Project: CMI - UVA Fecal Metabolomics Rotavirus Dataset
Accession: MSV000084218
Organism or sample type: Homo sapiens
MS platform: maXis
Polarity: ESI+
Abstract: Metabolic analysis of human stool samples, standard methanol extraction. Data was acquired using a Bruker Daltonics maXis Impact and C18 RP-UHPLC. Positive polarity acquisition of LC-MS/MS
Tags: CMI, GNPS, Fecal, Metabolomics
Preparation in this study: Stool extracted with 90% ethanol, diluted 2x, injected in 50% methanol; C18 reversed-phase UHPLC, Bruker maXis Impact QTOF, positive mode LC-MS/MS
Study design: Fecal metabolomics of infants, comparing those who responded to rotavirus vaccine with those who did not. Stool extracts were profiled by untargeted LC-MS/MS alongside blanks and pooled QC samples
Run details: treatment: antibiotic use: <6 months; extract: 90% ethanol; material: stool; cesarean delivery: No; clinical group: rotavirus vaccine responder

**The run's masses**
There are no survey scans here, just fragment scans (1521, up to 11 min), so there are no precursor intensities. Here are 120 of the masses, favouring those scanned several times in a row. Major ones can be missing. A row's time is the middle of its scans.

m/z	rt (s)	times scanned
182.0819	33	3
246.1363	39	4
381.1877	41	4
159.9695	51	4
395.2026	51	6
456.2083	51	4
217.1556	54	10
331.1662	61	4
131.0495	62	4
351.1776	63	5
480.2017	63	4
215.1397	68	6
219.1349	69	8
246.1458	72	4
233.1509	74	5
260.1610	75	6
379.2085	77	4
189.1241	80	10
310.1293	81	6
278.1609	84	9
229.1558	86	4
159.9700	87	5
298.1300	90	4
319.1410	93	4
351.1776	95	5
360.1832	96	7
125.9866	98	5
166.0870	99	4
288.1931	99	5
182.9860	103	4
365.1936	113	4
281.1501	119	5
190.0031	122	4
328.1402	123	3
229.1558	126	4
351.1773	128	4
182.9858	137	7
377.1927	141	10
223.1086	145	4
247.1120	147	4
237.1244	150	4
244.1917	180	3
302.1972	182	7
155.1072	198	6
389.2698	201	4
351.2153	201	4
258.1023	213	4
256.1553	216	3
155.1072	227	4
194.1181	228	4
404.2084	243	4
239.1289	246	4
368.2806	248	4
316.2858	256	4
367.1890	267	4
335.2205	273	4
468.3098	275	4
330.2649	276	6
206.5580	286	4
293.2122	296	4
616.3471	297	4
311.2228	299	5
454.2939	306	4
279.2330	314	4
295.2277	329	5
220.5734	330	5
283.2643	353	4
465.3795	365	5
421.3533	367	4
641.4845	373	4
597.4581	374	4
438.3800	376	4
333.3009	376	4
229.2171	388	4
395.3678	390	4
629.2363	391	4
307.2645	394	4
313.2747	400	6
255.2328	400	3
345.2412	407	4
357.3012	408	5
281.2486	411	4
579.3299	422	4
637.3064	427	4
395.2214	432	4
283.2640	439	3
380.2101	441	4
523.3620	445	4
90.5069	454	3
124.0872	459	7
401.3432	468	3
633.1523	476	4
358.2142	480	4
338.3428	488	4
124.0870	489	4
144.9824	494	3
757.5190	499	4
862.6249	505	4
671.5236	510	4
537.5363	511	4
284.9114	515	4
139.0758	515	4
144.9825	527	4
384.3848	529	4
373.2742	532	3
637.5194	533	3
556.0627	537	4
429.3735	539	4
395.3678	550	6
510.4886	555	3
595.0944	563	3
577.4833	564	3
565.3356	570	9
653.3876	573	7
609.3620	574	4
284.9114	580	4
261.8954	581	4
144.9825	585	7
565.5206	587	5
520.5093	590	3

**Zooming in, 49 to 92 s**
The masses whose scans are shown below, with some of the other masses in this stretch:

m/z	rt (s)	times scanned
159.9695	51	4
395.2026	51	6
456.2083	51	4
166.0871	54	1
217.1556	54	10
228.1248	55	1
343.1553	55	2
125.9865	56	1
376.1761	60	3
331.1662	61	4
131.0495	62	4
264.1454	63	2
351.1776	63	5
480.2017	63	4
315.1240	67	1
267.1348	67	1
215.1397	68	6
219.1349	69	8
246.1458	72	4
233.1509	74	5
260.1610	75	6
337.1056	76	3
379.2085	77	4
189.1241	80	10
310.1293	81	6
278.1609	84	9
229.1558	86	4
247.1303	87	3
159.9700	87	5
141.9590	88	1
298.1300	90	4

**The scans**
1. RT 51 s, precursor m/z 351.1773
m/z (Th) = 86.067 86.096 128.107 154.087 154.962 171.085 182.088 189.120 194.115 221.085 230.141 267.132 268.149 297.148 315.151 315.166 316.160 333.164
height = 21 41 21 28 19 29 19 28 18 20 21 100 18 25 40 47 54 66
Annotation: Tentative composition C14H27N2O8+. A better scan would help confirm this.

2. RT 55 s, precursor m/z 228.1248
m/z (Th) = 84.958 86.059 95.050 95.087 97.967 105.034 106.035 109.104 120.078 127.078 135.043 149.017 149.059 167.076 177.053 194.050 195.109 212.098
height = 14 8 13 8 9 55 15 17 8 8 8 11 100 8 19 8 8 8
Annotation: Ion formula C11H18NO4+; adduct and structure open. A better scan would help confirm this.
Fragment ions:
95.050 C6H7O+
95.087 C7H11+
105.034 C7H5O+
149.059 C9H9O2+
Ranked candidates for C11H14O4 [M+NH4]+:
2-(2-Hydroxyethoxy)ethyl benzoate, O=C(OCCOCCO)c1ccccc1: 0.34
2-(methoxymethoxy)ethyl benzoate, COCOCCOC(=O)c1ccccc1: 0.06
2-(1-hydroxyethoxy)ethyl benzoate, CC(O)OCCOC(=O)c1ccccc1: 0.04
none of these: 0.56

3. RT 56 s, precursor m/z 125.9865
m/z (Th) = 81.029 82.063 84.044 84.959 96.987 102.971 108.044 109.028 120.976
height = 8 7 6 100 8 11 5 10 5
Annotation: Likely calcium adduct ion: CaC3H4NO2+.

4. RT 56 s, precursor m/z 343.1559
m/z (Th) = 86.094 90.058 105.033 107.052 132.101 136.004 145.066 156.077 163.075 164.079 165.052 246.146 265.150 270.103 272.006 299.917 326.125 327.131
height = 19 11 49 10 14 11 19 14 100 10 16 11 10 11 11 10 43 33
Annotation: Ion formula C20H23O5+; adduct and structure open. A better scan would help confirm this.

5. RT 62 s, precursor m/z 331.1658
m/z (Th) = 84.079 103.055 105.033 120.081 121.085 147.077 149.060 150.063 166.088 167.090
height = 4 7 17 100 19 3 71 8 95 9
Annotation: Ion formula C18H23N2O4+; adduct and structure open. Class: Carboxylic acids and derivatives.
Fragment ions:
103.055 C8H7+
105.033 C7H5O+
120.081 C8H10N+
149.060 C9H9O2+

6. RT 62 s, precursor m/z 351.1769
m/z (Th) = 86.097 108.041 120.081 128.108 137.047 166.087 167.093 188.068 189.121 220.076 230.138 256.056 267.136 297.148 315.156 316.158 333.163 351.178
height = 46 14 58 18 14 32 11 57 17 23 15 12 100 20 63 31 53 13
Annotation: Tentative composition C14H27N2O8+. A better scan would help confirm this.
Fragment ions:
86.097 C5H12N+
120.081 C8H10N+
128.108 C7H14NO+
137.047 C7H7NO2+•
166.087 C9H12NO2+
230.138 C11H20NO4+
315.156 C14H23N2O6+ (loss of 2 H2O)
351.178 C14H27N2O8+ (precursor)

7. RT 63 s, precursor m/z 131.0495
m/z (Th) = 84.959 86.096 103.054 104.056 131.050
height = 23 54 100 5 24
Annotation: Losses from the precursor: CO to 103.054. Small ions: 103.054 C8H7+. No formula scored well. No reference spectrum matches.

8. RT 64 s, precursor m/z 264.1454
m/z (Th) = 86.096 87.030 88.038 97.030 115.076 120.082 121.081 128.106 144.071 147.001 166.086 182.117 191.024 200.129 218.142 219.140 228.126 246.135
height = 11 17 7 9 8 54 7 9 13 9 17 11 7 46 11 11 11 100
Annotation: Tentative composition C11H22NO6+.
Fragment ions:
86.096 C5H12N+
115.076 C6H11O2+
166.086 C9H12NO2+
182.117 C10H16NO2+
200.129 C10H18NO3+ (loss of CH2O2 + H2O)
246.135 C11H20NO5+ (loss of H2O)

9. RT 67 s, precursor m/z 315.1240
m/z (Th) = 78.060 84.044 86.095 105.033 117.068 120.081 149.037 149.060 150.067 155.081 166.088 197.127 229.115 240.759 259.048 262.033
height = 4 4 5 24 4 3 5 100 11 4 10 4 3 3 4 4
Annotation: [M+H]+ of C18H18O5; a weak lead is Diethylene glycol dibenzoate, O=C(OCCOCCOC(=O)c1ccccc1)c1ccccc1 or something close to it.
Fragment ions:
149.060 C9H9O2+
Ranked candidates for C18H18O5 [M+H]+:
Diethylene glycol dibenzoate, O=C(OCCOCCOC(=O)c1ccccc1)c1ccccc1: 0.43
none of these: 0.57

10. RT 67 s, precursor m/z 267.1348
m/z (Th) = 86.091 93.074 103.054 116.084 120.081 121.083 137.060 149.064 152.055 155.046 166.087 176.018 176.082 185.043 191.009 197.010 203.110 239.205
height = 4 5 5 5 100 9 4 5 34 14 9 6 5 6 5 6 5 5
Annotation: Tentative composition C13H19N2O4+.
Fragment ions:
103.054 C8H7+
120.081 C8H10N+
137.060 C8H9O2+
155.046 C6H7N2O3+
166.087 C9H12NO2+

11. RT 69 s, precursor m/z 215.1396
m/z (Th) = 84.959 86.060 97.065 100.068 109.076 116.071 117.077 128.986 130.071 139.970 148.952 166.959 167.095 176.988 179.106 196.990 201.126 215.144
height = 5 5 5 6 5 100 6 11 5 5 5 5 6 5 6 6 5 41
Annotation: Ion C10H19N2O3+, likely [M+H]+ of C10H18N2O3; structure open.
Fragment ions:
86.060 C4H8NO+
97.065 C6H9O+
109.076 C6H9N2+
116.071 C5H10NO2+ (loss of C5H9NO)

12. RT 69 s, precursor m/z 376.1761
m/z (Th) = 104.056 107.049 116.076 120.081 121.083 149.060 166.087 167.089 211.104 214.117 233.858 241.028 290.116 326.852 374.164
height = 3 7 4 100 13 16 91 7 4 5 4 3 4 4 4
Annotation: Ion formula C20H26NO6+; adduct and structure open.
Fragment ions:
107.049 C7H7O+
120.081 C8H10N+
149.060 C9H9O2+
166.087 C9H12NO2+

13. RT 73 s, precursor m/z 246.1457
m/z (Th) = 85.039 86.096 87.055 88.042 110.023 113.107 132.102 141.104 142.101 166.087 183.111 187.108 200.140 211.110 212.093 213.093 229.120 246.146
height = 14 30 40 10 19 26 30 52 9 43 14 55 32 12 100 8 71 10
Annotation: Ion C10H20N3O4+, likely [M+H]+ of C10H19N3O4; structure open. A better scan would help confirm this.
Fragment ions:
85.039 C3H5N2O+
86.096 C5H12N+
87.055 C3H7N2O+
110.023 C5H4NO2+
113.107 C6H13N2+
132.102 C6H14NO2+
166.087 C9H12NO2+
187.108 C8H15N2O3+ (loss of C2H5NO)
200.140 C9H18N3O2+ (loss of CH2O2)
246.146 C10H20N3O4+ (precursor)
Ranked candidates for C10H19N3O4 [M+H]+:
Asparaginyl-Isoleucine, CCC(C)C(NC(=O)C(N)CC(N)=O)C(=O)O: 0.19
Asn-Leu, CC(C)CC(NC(=O)C(N)CC(N)=O)C(=O)O: 0.06
none of these: 0.75

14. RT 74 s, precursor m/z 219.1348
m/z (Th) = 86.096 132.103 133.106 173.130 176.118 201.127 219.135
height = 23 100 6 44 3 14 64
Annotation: [M+H]+ of C9H18N2O4; a weak lead is Serylleucine, CC(C)CC(NC(=O)C(N)CO)C(=O)O or something close to it. A better scan would help confirm this.
Fragment ions:
86.096 C5H12N+
132.103 C6H14NO2+ (loss of C3H5NO2)
173.130 C8H17N2O2+ (loss of CH2O2)
219.135 C9H19N2O4+ (precursor)
Ranked candidates for C9H18N2O4 [M+H]+:
Serylleucine, CC(C)CC(NC(=O)C(N)CO)C(=O)O: 0.38
CC(C)CC(NC(=O)C(O)CN)C(=O)O: 0.04
none of these: 0.58

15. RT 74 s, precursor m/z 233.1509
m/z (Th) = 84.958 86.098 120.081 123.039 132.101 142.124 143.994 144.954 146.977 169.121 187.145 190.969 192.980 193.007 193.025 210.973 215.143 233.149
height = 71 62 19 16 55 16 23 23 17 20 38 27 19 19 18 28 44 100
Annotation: Ion formula C10H21N2O4+; adduct and structure open. A better scan would help confirm this.

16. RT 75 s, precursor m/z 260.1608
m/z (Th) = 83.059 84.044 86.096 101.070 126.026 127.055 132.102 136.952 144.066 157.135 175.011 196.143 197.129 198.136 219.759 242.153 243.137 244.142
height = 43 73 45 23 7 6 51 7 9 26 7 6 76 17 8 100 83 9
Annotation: Ion formula C11H22N3O4+; adduct and structure open. A better scan would help confirm this.
Fragment ions:
84.044 C4H6NO+
86.096 C5H12N+
101.070 C4H9N2O+
127.055 C10H7+
132.102 C6H14NO2+
144.066 C6H10NO3+
197.129 C10H17N2O2+ (loss of CH5NO2)

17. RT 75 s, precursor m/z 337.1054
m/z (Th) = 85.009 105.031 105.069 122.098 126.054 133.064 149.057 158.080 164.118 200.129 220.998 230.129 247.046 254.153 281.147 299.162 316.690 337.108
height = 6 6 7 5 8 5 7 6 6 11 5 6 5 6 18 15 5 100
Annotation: Small ions: 164.118 C9H14N3+. No formula scored well. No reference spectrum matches.

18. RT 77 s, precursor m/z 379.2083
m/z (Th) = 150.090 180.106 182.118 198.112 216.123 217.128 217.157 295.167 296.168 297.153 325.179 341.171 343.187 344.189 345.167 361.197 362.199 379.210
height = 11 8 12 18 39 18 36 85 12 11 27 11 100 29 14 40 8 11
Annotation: Tentative composition C16H31N2O8+.
Fragment ions:
182.118 C10H16NO2+
198.112 C10H16NO3+
216.123 C10H18NO4+
295.167 C15H23N2O4+
343.187 C16H27N2O6+ (loss of 2 H2O)
345.167 C15H25N2O7+
361.197 C16H29N2O7+ (loss of H2O)
379.210 C16H31N2O8+ (precursor)

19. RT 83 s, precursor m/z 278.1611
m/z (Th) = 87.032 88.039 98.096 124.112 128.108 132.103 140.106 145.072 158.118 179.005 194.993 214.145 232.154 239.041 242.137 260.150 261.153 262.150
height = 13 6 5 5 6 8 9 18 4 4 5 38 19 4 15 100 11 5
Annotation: Tentative composition C12H24NO6+. A better scan would help confirm this.
Fragment ions:
88.039 C3H6NO2+
98.096 C6H12N+
124.112 C8H14N+
158.118 C8H16NO2+
232.154 C11H22NO4+ (loss of CH2O2)
260.150 C12H22NO5+ (loss of H2O)
Ranked candidates for C12H23NO6 [M+H]+:
O=C(O)CCCCCN1CC(O)C(O)C(O)C1CO: 0.10
none of these: 0.90

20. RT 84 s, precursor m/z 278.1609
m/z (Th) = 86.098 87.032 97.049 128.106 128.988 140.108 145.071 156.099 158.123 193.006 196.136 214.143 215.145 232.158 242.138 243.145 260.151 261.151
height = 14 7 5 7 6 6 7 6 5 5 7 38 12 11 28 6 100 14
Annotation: Tentative composition C12H24NO6+. A better scan would help confirm this.
Fragment ions:
128.106 C7H14NO+
140.108 C8H14NO+
242.138 C12H20NO4+ (loss of 2 H2O)
260.151 C12H22NO5+ (loss of H2O)
Ranked candidates for C12H23NO6 [M+H]+:
O=C(O)CCCCCN1CC(O)C(O)C(O)C1CO: 0.10
none of these: 0.90

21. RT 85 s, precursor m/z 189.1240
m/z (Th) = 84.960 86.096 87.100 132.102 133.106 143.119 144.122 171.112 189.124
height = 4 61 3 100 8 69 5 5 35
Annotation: Ion formula C8H17N2O3+; adduct and structure open.
Fragment ions:
86.096 C5H12N+
132.102 C6H14NO2+ (loss of C2H3NO)
143.119 C7H15N2O+ (loss of CH2O2)
171.112 C8H15N2O2+ (loss of H2O)
189.124 C8H17N2O3+ (precursor)

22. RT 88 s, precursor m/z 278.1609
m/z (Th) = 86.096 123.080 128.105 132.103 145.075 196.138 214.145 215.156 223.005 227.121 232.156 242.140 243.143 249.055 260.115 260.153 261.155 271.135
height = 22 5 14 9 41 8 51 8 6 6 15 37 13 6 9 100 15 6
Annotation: Tentative composition C12H24NO6+. A better scan would help confirm this.

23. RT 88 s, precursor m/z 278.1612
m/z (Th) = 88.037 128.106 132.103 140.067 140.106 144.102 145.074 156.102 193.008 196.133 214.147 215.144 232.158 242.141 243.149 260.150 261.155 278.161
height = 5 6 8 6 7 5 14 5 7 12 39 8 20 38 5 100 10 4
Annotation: Tentative composition C12H24NO6+. A better scan would help confirm this.
Fragment ions:
132.103 C6H14NO2+
144.102 C7H14NO2+
156.102 C8H14NO2+
196.133 C11H18NO2+
260.150 C12H22NO5+ (loss of H2O)
278.161 C12H24NO6+ (precursor)
Ranked candidates for C12H23NO6 [M+H]+:
O=C(O)CCCCCN1CC(O)C(O)C(O)C1CO: 0.10
none of these: 0.90

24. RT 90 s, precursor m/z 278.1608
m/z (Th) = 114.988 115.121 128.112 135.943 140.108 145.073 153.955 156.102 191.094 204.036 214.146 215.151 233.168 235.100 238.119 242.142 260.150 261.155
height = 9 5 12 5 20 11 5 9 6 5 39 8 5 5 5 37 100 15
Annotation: Tentative composition C12H24NO6+. A better scan would help confirm this.

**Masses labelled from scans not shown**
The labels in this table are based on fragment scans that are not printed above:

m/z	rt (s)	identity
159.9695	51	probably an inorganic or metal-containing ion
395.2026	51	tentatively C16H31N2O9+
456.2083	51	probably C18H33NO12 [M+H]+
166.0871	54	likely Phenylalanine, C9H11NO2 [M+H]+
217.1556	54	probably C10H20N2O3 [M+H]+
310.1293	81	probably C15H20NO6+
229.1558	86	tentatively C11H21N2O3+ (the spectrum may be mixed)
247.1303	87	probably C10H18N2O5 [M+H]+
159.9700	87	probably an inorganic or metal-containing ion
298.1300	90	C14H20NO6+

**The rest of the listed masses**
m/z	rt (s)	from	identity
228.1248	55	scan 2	probably C11H18NO4+
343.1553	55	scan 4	probably C20H23O5+
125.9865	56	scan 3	probably a calcium adduct ion
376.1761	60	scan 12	C20H26NO6+
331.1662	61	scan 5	C18H23N2O4+
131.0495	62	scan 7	unknown
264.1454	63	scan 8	tentatively C11H22NO6+
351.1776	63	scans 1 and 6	tentatively C14H27N2O8+
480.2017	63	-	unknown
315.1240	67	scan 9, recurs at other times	tentatively Diethylene glycol dibenzoate or an isomer, C18H18O5 [M+H]+, usually a lab contaminant (perhaps background, or a peak's tail)
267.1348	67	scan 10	tentatively C13H19N2O4+
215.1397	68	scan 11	probably C10H18N2O3 [M+H]+
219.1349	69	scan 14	tentatively Serylleucine or an isomer, C9H18N2O4 [M+H]+
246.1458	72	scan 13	probably C10H19N3O4 [M+H]+
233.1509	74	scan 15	probably C10H21N2O4+
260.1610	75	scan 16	probably C11H22N3O4+
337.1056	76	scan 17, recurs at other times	unknown (perhaps background, or a peak's tail)
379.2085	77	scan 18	tentatively C16H31N2O8+
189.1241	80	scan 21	C8H17N2O3+
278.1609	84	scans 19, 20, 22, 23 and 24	tentatively C12H24NO6+
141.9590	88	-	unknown